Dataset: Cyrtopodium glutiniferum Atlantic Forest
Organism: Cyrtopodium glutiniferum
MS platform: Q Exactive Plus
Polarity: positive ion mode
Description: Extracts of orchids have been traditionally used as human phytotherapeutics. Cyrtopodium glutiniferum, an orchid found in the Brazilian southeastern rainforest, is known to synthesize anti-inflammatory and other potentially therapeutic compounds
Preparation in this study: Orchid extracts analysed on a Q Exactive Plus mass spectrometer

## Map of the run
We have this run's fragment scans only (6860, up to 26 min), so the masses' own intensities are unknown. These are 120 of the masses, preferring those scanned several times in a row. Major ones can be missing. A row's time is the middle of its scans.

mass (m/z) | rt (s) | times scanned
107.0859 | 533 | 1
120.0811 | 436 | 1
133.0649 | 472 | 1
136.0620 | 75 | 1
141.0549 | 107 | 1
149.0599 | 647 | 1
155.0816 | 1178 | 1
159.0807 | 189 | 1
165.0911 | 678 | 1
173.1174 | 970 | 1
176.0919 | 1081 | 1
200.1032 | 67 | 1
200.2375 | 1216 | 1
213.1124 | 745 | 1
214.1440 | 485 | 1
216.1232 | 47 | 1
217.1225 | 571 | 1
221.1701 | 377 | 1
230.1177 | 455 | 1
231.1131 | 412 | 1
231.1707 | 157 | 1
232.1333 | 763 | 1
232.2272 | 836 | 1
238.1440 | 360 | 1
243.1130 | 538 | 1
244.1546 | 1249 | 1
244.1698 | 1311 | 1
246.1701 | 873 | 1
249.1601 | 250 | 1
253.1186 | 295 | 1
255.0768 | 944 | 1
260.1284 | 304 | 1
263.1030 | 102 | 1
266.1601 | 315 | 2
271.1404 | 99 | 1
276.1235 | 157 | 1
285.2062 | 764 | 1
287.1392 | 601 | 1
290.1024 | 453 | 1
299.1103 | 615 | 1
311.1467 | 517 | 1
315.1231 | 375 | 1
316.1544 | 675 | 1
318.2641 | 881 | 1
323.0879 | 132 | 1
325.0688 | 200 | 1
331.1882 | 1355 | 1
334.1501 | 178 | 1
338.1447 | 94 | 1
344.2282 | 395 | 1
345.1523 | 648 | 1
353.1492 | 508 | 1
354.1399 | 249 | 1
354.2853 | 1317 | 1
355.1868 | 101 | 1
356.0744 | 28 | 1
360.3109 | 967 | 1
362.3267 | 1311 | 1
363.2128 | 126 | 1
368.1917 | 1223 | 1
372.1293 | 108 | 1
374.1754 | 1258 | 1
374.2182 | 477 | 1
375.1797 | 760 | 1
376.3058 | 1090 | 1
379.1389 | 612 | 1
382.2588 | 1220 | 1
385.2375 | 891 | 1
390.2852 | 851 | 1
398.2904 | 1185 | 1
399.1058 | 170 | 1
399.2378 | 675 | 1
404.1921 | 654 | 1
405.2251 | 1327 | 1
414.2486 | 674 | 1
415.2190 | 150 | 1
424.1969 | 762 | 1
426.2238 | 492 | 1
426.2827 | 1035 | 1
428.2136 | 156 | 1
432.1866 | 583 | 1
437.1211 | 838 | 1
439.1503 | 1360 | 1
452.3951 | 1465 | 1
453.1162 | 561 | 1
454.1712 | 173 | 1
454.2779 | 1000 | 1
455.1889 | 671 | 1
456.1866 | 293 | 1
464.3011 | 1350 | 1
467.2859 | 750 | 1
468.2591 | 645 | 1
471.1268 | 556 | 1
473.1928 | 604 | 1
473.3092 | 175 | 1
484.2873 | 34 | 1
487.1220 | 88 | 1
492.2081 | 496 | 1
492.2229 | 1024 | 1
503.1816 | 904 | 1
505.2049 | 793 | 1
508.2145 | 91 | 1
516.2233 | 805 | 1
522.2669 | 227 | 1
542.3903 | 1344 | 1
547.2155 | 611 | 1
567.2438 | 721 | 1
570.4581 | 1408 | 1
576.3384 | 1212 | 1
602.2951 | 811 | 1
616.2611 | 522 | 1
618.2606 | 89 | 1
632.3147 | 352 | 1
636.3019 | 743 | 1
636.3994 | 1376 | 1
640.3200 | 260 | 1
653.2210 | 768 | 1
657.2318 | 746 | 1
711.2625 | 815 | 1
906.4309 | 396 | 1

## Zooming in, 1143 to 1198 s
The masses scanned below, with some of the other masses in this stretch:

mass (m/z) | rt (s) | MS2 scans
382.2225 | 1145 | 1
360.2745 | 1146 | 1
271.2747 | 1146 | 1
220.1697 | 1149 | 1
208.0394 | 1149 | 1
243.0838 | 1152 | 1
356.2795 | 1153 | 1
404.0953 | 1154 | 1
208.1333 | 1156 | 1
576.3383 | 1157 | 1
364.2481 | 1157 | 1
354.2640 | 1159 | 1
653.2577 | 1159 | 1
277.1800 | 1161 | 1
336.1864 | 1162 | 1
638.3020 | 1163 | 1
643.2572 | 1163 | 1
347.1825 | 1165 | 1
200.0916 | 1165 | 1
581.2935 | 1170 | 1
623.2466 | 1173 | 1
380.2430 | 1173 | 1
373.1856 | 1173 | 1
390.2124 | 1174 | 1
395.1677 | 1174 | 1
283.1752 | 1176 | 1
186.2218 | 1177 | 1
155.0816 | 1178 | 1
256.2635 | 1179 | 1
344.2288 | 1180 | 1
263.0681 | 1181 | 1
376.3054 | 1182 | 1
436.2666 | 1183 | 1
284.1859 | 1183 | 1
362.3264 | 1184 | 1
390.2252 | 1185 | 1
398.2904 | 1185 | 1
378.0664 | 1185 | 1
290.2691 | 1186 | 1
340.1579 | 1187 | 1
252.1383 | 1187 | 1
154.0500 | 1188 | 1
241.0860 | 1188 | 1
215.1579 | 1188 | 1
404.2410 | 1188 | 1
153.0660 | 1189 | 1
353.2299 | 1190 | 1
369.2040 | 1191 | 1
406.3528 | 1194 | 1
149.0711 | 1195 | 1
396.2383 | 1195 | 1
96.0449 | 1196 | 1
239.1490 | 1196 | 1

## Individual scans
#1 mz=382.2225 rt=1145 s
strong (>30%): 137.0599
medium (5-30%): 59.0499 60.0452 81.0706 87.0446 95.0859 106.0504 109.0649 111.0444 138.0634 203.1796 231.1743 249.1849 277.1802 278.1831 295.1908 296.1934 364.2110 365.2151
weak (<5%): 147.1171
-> Composition C20H32NO6+; not identified further. (p = 0.99).
Peak assignments:
- 59.0499: C3H7O+
- 60.0452: C2H6NO+
- 81.0706: C6H9+
- 87.0446: C4H7O2+
- 95.0859: C7H11+
- 106.0504: C3H8NO3+
- 109.0649: C7H9O+
- 111.0444: C6H7O2+
- 137.0599: C8H9O2+
- 147.1171: C11H15+
- 203.1796: C15H23+
- 277.1802: C17H25O3+
- 295.1908: C17H27O4+

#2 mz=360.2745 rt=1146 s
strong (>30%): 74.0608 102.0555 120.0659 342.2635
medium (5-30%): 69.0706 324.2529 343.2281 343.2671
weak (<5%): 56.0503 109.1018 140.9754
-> C19H38NO5+; most likely C19H37NO5 as [M+H]+. No structure assigned. (p = 0.99). Class: Carboxylic acids and derivatives.
Peak assignments:
- 69.0706: C5H9+
- 74.0608: C3H8NO+
- 102.0555: C4H8NO2+
- 120.0659: C4H10NO3+

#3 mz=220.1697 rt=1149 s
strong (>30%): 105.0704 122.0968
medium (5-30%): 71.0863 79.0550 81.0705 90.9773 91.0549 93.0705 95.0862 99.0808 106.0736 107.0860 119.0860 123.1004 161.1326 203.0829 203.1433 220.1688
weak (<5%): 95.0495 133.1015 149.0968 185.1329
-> C14H22NO+; most likely C14H21NO as [M+H]+. No structure assigned. (p = 0.99). Class: Fatty Acyls.
Structure candidates for C14H21NO [M+H]+, most likely first:
- Phenylethylamide 219.2, CCCCCC(=O)NCCc1ccccc1, p=13%
- not listed, p=87%
Peak assignments:
- 71.0863: C5H11+
- 79.0550: C6H7+
- 81.0705: C6H9+
- 91.0549: C7H7+
- 93.0705: C7H9+
- 95.0495: C6H7O+
- 95.0862: C7H11+
- 99.0808: C6H11O+
- 105.0704: C8H9+
- 107.0860: C8H11+
- 119.0860: C9H11+
- 122.0968: C8H12N+
- 149.0968: C10H13O+
- 161.1326: C12H17+
- 185.1329: C14H17+
- 203.1433: C14H19O+
- 220.1688: C14H22NO+ precursor

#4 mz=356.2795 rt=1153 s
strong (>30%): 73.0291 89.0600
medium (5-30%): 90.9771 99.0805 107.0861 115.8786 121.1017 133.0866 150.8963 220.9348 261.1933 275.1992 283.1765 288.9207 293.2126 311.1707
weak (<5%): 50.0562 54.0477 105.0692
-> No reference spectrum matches. Tentative formulas, best first: C20H38NO4+, score 0.43. Fragments with one fitting formula: 133.0866 C6H13O3+, 121.1017 C9H13+, 107.0861 C8H11+, 99.0805 C6H11O+, 89.0600 C4H9O2+, 73.0291 C3H5O2+.

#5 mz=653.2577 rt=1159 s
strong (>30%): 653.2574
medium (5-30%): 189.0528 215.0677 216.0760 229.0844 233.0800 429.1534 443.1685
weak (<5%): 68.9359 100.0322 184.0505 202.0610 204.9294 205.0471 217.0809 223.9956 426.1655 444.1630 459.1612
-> C33H42NaO12+; most likely C33H42O12 as [M+Na]+. No structure assigned. (p = 0.97).
Peak assignments:
- 189.0528: C9H10NaO3+
- 205.0471: C9H10NaO4+
- 216.0760: C11H13NaO3+•
- 229.0844: C12H14NaO3+
- 233.0800: C11H14NaO4+
- 429.1534: C21H26NaO8+
- 443.1685: C22H28NaO8+
- 444.1630: C18H29NaO11+•
- 653.2574: C33H42NaO12+ precursor

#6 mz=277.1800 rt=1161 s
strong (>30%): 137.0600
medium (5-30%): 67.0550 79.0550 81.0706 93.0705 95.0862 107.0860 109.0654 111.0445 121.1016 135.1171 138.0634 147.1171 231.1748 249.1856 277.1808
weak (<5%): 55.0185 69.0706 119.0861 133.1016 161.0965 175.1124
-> Composition C17H25O3+; not identified further. (p = 1.00).
Peak assignments:
- 67.0550: C5H7+
- 79.0550: C6H7+
- 81.0706: C6H9+
- 93.0705: C7H9+
- 95.0862: C7H11+
- 107.0860: C8H11+
- 109.0654: C7H9O+
- 111.0445: C6H7O2+
- 121.1016: C9H13+
- 133.1016: C10H13+
- 135.1171: C10H15+
- 137.0600: C8H9O2+
- 147.1171: C11H15+
- 161.0965: C11H13O+
- 231.1748: C16H23O+
- 249.1856: C16H25O2+
- 277.1808: C17H25O3+ precursor

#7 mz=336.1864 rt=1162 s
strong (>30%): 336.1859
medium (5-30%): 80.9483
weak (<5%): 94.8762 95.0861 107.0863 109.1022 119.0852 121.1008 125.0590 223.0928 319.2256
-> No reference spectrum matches. Formula: undetermined. Fragments with one fitting formula: 107.0863 C8H11+, 95.0861 C7H11+.

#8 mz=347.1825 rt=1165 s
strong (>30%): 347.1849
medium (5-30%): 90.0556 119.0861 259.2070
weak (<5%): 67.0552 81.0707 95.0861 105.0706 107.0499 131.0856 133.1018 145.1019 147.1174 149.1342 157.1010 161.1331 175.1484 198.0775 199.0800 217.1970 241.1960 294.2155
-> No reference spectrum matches. Formula: undetermined. Fragments with one fitting formula: 161.1331 C12H17+, 147.1174 C11H15+, 145.1019 C11H13+, 133.1018 C10H13+, 131.0856 C10H11+, 119.0861 C9H11+, 107.0499 C7H7O+, 105.0706 C8H9+, 95.0861 C7H11+, 90.0556 C3H8NO2+.

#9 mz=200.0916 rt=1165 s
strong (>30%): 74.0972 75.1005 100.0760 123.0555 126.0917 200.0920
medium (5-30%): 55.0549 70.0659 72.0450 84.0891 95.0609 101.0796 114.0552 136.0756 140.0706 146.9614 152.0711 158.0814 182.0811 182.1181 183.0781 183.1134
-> Ion formula probably C9H14NO4+.

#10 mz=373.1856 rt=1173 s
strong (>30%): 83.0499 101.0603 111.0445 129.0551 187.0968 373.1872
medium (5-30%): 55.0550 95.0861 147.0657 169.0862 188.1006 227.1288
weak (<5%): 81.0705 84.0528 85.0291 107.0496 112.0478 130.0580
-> Composition C18H29O8+; not identified further. (p = 0.96).
Peak assignments:
- 55.0550: C4H7+
- 83.0499: C5H7O+
- 95.0861: C7H11+
- 101.0603: C5H9O2+
- 107.0496: C7H7O+
- 111.0445: C6H7O2+
- 129.0551: C6H9O3+
- 147.0657: C6H11O4+
- 169.0862: C9H13O3+
- 187.0968: C9H15O4+
- 227.1288: C12H19O4+
- 373.1872: C18H29O8+ precursor

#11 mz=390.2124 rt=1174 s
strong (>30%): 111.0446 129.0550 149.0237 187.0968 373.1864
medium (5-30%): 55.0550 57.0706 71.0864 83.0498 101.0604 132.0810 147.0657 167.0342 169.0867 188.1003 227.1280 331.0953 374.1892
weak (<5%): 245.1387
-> Composition C18H32NO8+; not identified further. (p = 0.98).
Peak assignments:
- 55.0550: C4H7+
- 57.0706: C4H9+
- 71.0864: C5H11+
- 83.0498: C5H7O+
- 101.0604: C5H9O2+
- 111.0446: C6H7O2+
- 129.0550: C6H9O3+
- 147.0657: C6H11O4+
- 149.0237: C8H5O3+
- 167.0342: C8H7O4+
- 169.0867: C9H13O3+
- 187.0968: C9H15O4+
- 227.1280: C12H19O4+
- 373.1864: C18H29O8+

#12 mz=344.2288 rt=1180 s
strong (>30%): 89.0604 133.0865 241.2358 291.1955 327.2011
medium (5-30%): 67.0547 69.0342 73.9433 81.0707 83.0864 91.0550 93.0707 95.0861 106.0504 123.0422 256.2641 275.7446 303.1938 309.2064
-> Tentatively heptaethylene glycol, OCCOCCOCCOCCOCCOCCOCCO or a related isomer (C14H30O8, [M+NH4]+). (p = 0.65).
Structure candidates for C14H30O8 [M+NH4]+, most likely first:
- heptaethylene glycol, OCCOCCOCCOCCOCCOCCOCCO, p=43%
- not listed, p=57%
Peak assignments:
- 67.0547: C5H7+
- 69.0342: C4H5O+
- 81.0707: C6H9+
- 83.0864: C6H11+
- 89.0604: C4H9O2+
- 91.0550: C7H7+
- 93.0707: C7H9+
- 95.0861: C7H11+
- 133.0865: C6H13O3+

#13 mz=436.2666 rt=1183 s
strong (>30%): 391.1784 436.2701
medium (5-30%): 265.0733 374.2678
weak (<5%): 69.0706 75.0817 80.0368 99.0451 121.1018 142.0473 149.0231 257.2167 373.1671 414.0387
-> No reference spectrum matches. Formula: undetermined. Fragments with one fitting formula: 121.1018 C9H13+, 69.0706 C5H9+.

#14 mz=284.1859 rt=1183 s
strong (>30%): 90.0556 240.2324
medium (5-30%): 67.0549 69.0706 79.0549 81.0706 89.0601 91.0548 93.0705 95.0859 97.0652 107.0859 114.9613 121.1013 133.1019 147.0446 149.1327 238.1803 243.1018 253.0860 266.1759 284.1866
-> Composition C15H26NO4+; not identified further. (p = 0.99). Class: Carboxylic acids and derivatives.
Peak assignments:
- 67.0549: C5H7+
- 69.0706: C5H9+
- 79.0549: C6H7+
- 81.0706: C6H9+
- 90.0556: C3H8NO2+
- 91.0548: C7H7+
- 93.0705: C7H9+
- 95.0859: C7H11+
- 97.0652: C6H9O+
- 107.0859: C8H11+
- 121.1013: C9H13+
- 133.1019: C10H13+
- 147.0446: C9H7O2+
- 149.1327: C11H17+
- 238.1803: C14H24NO2+
- 266.1759: C15H24NO3+
- 284.1866: C15H26NO4+ precursor

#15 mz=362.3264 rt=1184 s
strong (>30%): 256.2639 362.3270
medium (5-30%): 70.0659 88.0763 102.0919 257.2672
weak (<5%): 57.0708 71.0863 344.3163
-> C20H44NO4+; most likely C20H43NO4 as [M+H]+. No structure assigned. (p = 0.97).
Structure candidates for C20H43NO4 [M+H]+, most likely first:
- CCCCCCCCCCCCN(CCO)CCOCCOCCO (in silico), p=15%
- CCCCCCCCCCCCN(CCOCCO)CCOCCO, p=6%
- not listed, p=79%
Peak assignments:
- 57.0708: C4H9+
- 70.0659: C4H8N+
- 71.0863: C5H11+
- 88.0763: C4H10NO+
- 102.0919: C5H12NO+
- 256.2639: C16H34NO+
- 344.3163: C20H42NO3+
- 362.3270: C20H44NO4+ precursor

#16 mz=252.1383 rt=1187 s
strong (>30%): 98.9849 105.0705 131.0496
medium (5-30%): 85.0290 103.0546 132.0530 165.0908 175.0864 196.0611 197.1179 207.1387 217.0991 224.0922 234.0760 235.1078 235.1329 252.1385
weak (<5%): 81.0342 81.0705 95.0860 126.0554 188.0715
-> Composition C17H18NO+; not identified further. (p = 0.99).
Peak assignments:
- 103.0546: C8H7+
- 105.0705: C8H9+
- 131.0496: C9H7O+
- 252.1385: C17H18NO+ precursor

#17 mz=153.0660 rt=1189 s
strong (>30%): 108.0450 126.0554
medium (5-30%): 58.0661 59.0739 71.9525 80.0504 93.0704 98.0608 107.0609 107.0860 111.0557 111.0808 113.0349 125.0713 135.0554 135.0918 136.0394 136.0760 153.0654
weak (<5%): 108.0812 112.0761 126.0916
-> C7H9N2O2+; most likely C7H8N2O2 as [M+H]+. No structure assigned. (p = 0.82).
Peak assignments:
- 80.0504: C5H6N+
- 98.0608: C5H8NO+
- 107.0609: C6H7N2+
- 108.0450: C6H6NO+
- 111.0557: C5H7N2O+
- 113.0349: C4H5N2O2+
- 125.0713: C6H9N2O+
- 126.0554: C6H8NO2+
- 135.0554: C7H7N2O+
- 136.0394: C7H6NO2+
- 153.0654: C7H9N2O2+ precursor

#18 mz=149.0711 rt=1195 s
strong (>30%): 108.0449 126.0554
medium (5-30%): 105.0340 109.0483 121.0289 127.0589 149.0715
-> Ion formula probably C8H9N2O+. Some main peaks are unassigned, so the spectrum may be mixed.

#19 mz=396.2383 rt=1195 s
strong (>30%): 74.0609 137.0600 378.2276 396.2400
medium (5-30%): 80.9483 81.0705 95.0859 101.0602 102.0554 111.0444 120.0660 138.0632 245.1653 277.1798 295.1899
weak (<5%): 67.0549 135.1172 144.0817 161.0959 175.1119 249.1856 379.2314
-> C21H34NO6+; most likely C21H33NO6 as [M+H]+. No structure assigned. (p = 0.73). Class: Carboxylic acids and derivatives.
Peak assignments:
- 67.0549: C5H7+
- 74.0609: C3H8NO+
- 81.0705: C6H9+
- 95.0859: C7H11+
- 101.0602: C5H9O2+
- 102.0554: C4H8NO2+
- 111.0444: C6H7O2+
- 120.0660: C4H10NO3+
- 135.1172: C10H15+
- 137.0600: C8H9O2+
- 144.0817: C10H10N+
- 161.0959: C11H13O+
- 175.1119: C12H15O+
- 249.1856: C16H25O2+
- 396.2400: C21H34NO6+ precursor

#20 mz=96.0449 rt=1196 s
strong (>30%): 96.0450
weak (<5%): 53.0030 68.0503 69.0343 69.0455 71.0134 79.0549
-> Ion formula probably C5H6NO+. (p = 0.64).
Peak assignments:
- 53.0030: C3HO+
- 68.0503: C4H6N+
- 69.0343: C4H5O+
- 96.0450: C5H6NO+ precursor

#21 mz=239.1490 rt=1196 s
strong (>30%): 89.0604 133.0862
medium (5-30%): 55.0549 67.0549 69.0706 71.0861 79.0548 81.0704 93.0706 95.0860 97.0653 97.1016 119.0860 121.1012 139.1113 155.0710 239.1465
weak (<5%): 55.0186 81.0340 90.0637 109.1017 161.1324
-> Likely pentaethylene glycol, OCCOCCOCCOCCOCCO (C10H22O6, [M+H]+). (p = 0.75).
Structure candidates for C10H22O6 [M+H]+, most likely first:
- pentaethylene glycol, OCCOCCOCCOCCOCCO, p=75%
- not listed, p=25%
Peak assignments:
- 55.0186: C3H3O+
- 55.0549: C4H7+
- 67.0549: C5H7+
- 69.0706: C5H9+
- 71.0861: C5H11+
- 79.0548: C6H7+
- 81.0340: C5H5O+
- 81.0704: C6H9+
- 89.0604: C4H9O2+ (piece *CCOCCO)
- 93.0706: C7H9+
- 95.0860: C7H11+
- 97.0653: C6H9O+
- 97.1016: C7H13+
- 109.1017: C8H13+
- 119.0860: C9H11+
- 121.1012: C9H13+
- 133.0862: C6H13O3+ (piece *CCOCCOCCO)
- 155.0710: C8H11O3+

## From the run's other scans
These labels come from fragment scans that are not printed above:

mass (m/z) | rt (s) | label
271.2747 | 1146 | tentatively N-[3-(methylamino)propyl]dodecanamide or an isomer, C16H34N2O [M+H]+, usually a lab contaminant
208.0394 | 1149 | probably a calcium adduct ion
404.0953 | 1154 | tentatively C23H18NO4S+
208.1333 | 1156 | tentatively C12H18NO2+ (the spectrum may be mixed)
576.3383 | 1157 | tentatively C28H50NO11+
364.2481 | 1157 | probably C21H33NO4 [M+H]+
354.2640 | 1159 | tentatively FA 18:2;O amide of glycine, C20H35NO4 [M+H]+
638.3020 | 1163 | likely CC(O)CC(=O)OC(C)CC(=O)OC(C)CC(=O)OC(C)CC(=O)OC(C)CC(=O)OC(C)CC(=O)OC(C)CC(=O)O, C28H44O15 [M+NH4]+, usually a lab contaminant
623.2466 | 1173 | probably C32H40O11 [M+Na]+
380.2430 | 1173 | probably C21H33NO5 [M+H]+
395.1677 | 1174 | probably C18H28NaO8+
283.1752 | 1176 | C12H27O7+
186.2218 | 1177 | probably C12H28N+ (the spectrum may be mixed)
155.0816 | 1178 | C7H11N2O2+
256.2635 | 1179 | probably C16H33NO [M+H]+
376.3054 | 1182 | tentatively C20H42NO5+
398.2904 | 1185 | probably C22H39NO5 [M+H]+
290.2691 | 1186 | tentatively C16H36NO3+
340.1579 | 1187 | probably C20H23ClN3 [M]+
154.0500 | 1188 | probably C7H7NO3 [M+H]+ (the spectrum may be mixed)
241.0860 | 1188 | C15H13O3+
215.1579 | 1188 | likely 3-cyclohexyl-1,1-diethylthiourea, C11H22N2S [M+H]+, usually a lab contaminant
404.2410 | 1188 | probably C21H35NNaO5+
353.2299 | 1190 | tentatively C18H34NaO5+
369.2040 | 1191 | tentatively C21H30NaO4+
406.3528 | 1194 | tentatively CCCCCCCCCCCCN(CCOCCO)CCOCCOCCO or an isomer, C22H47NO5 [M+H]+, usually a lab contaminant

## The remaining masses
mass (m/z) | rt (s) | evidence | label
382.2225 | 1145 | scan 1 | C20H32NO6+
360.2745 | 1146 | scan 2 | probably C19H37NO5 [M+H]+
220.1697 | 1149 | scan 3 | probably C14H21NO [M+H]+
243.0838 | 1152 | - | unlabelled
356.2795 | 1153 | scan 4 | unlabelled
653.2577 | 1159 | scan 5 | probably C33H42O12 [M+Na]+
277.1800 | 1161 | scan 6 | C17H25O3+
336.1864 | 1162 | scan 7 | unlabelled
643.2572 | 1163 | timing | probably [M+Na]+ of the molecule that gives 638.3020 (C28H44O15), usually a lab contaminant
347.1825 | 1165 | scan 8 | unlabelled
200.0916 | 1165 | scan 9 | tentatively C9H14NO4+
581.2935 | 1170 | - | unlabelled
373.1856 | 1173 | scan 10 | C18H29O8+
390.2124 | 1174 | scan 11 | C18H32NO8+
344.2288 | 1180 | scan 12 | tentatively heptaethylene glycol or an isomer, C14H30O8 [M+NH4]+, usually a lab contaminant
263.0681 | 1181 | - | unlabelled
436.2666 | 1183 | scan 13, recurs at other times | unlabelled (perhaps background, or a peak's tail)
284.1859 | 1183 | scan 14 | C15H26NO4+
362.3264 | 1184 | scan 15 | probably C20H43NO4 [M+H]+
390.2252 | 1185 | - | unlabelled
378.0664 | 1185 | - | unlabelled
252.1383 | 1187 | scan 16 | C17H18NO+
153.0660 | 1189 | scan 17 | probably C7H8N2O2 [M+H]+
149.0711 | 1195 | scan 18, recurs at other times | tentatively C8H9N2O+ (the spectrum may be mixed) (perhaps background, or a peak's tail)
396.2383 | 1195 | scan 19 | probably C21H33NO6 [M+H]+
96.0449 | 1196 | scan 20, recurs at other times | tentatively C5H6NO+ (perhaps background, or a peak's tail)
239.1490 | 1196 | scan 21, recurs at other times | likely pentaethylene glycol, C10H22O6 [M+H]+, usually a lab contaminant (perhaps background, or a peak's tail)

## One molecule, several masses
- At 1163 s, 2 masses probably come from one molecule, likely CC(O)CC(=O)OC(C)CC(=O)OC(C)CC(=O)OC(C)CC(=O)OC(C)CC(=O)OC(C)CC(=O)OC(C)CC(=O)O (C28H44O15), usually a lab contaminant: 638.3020 [M+NH4]+ and 643.2572 [M+Na]+.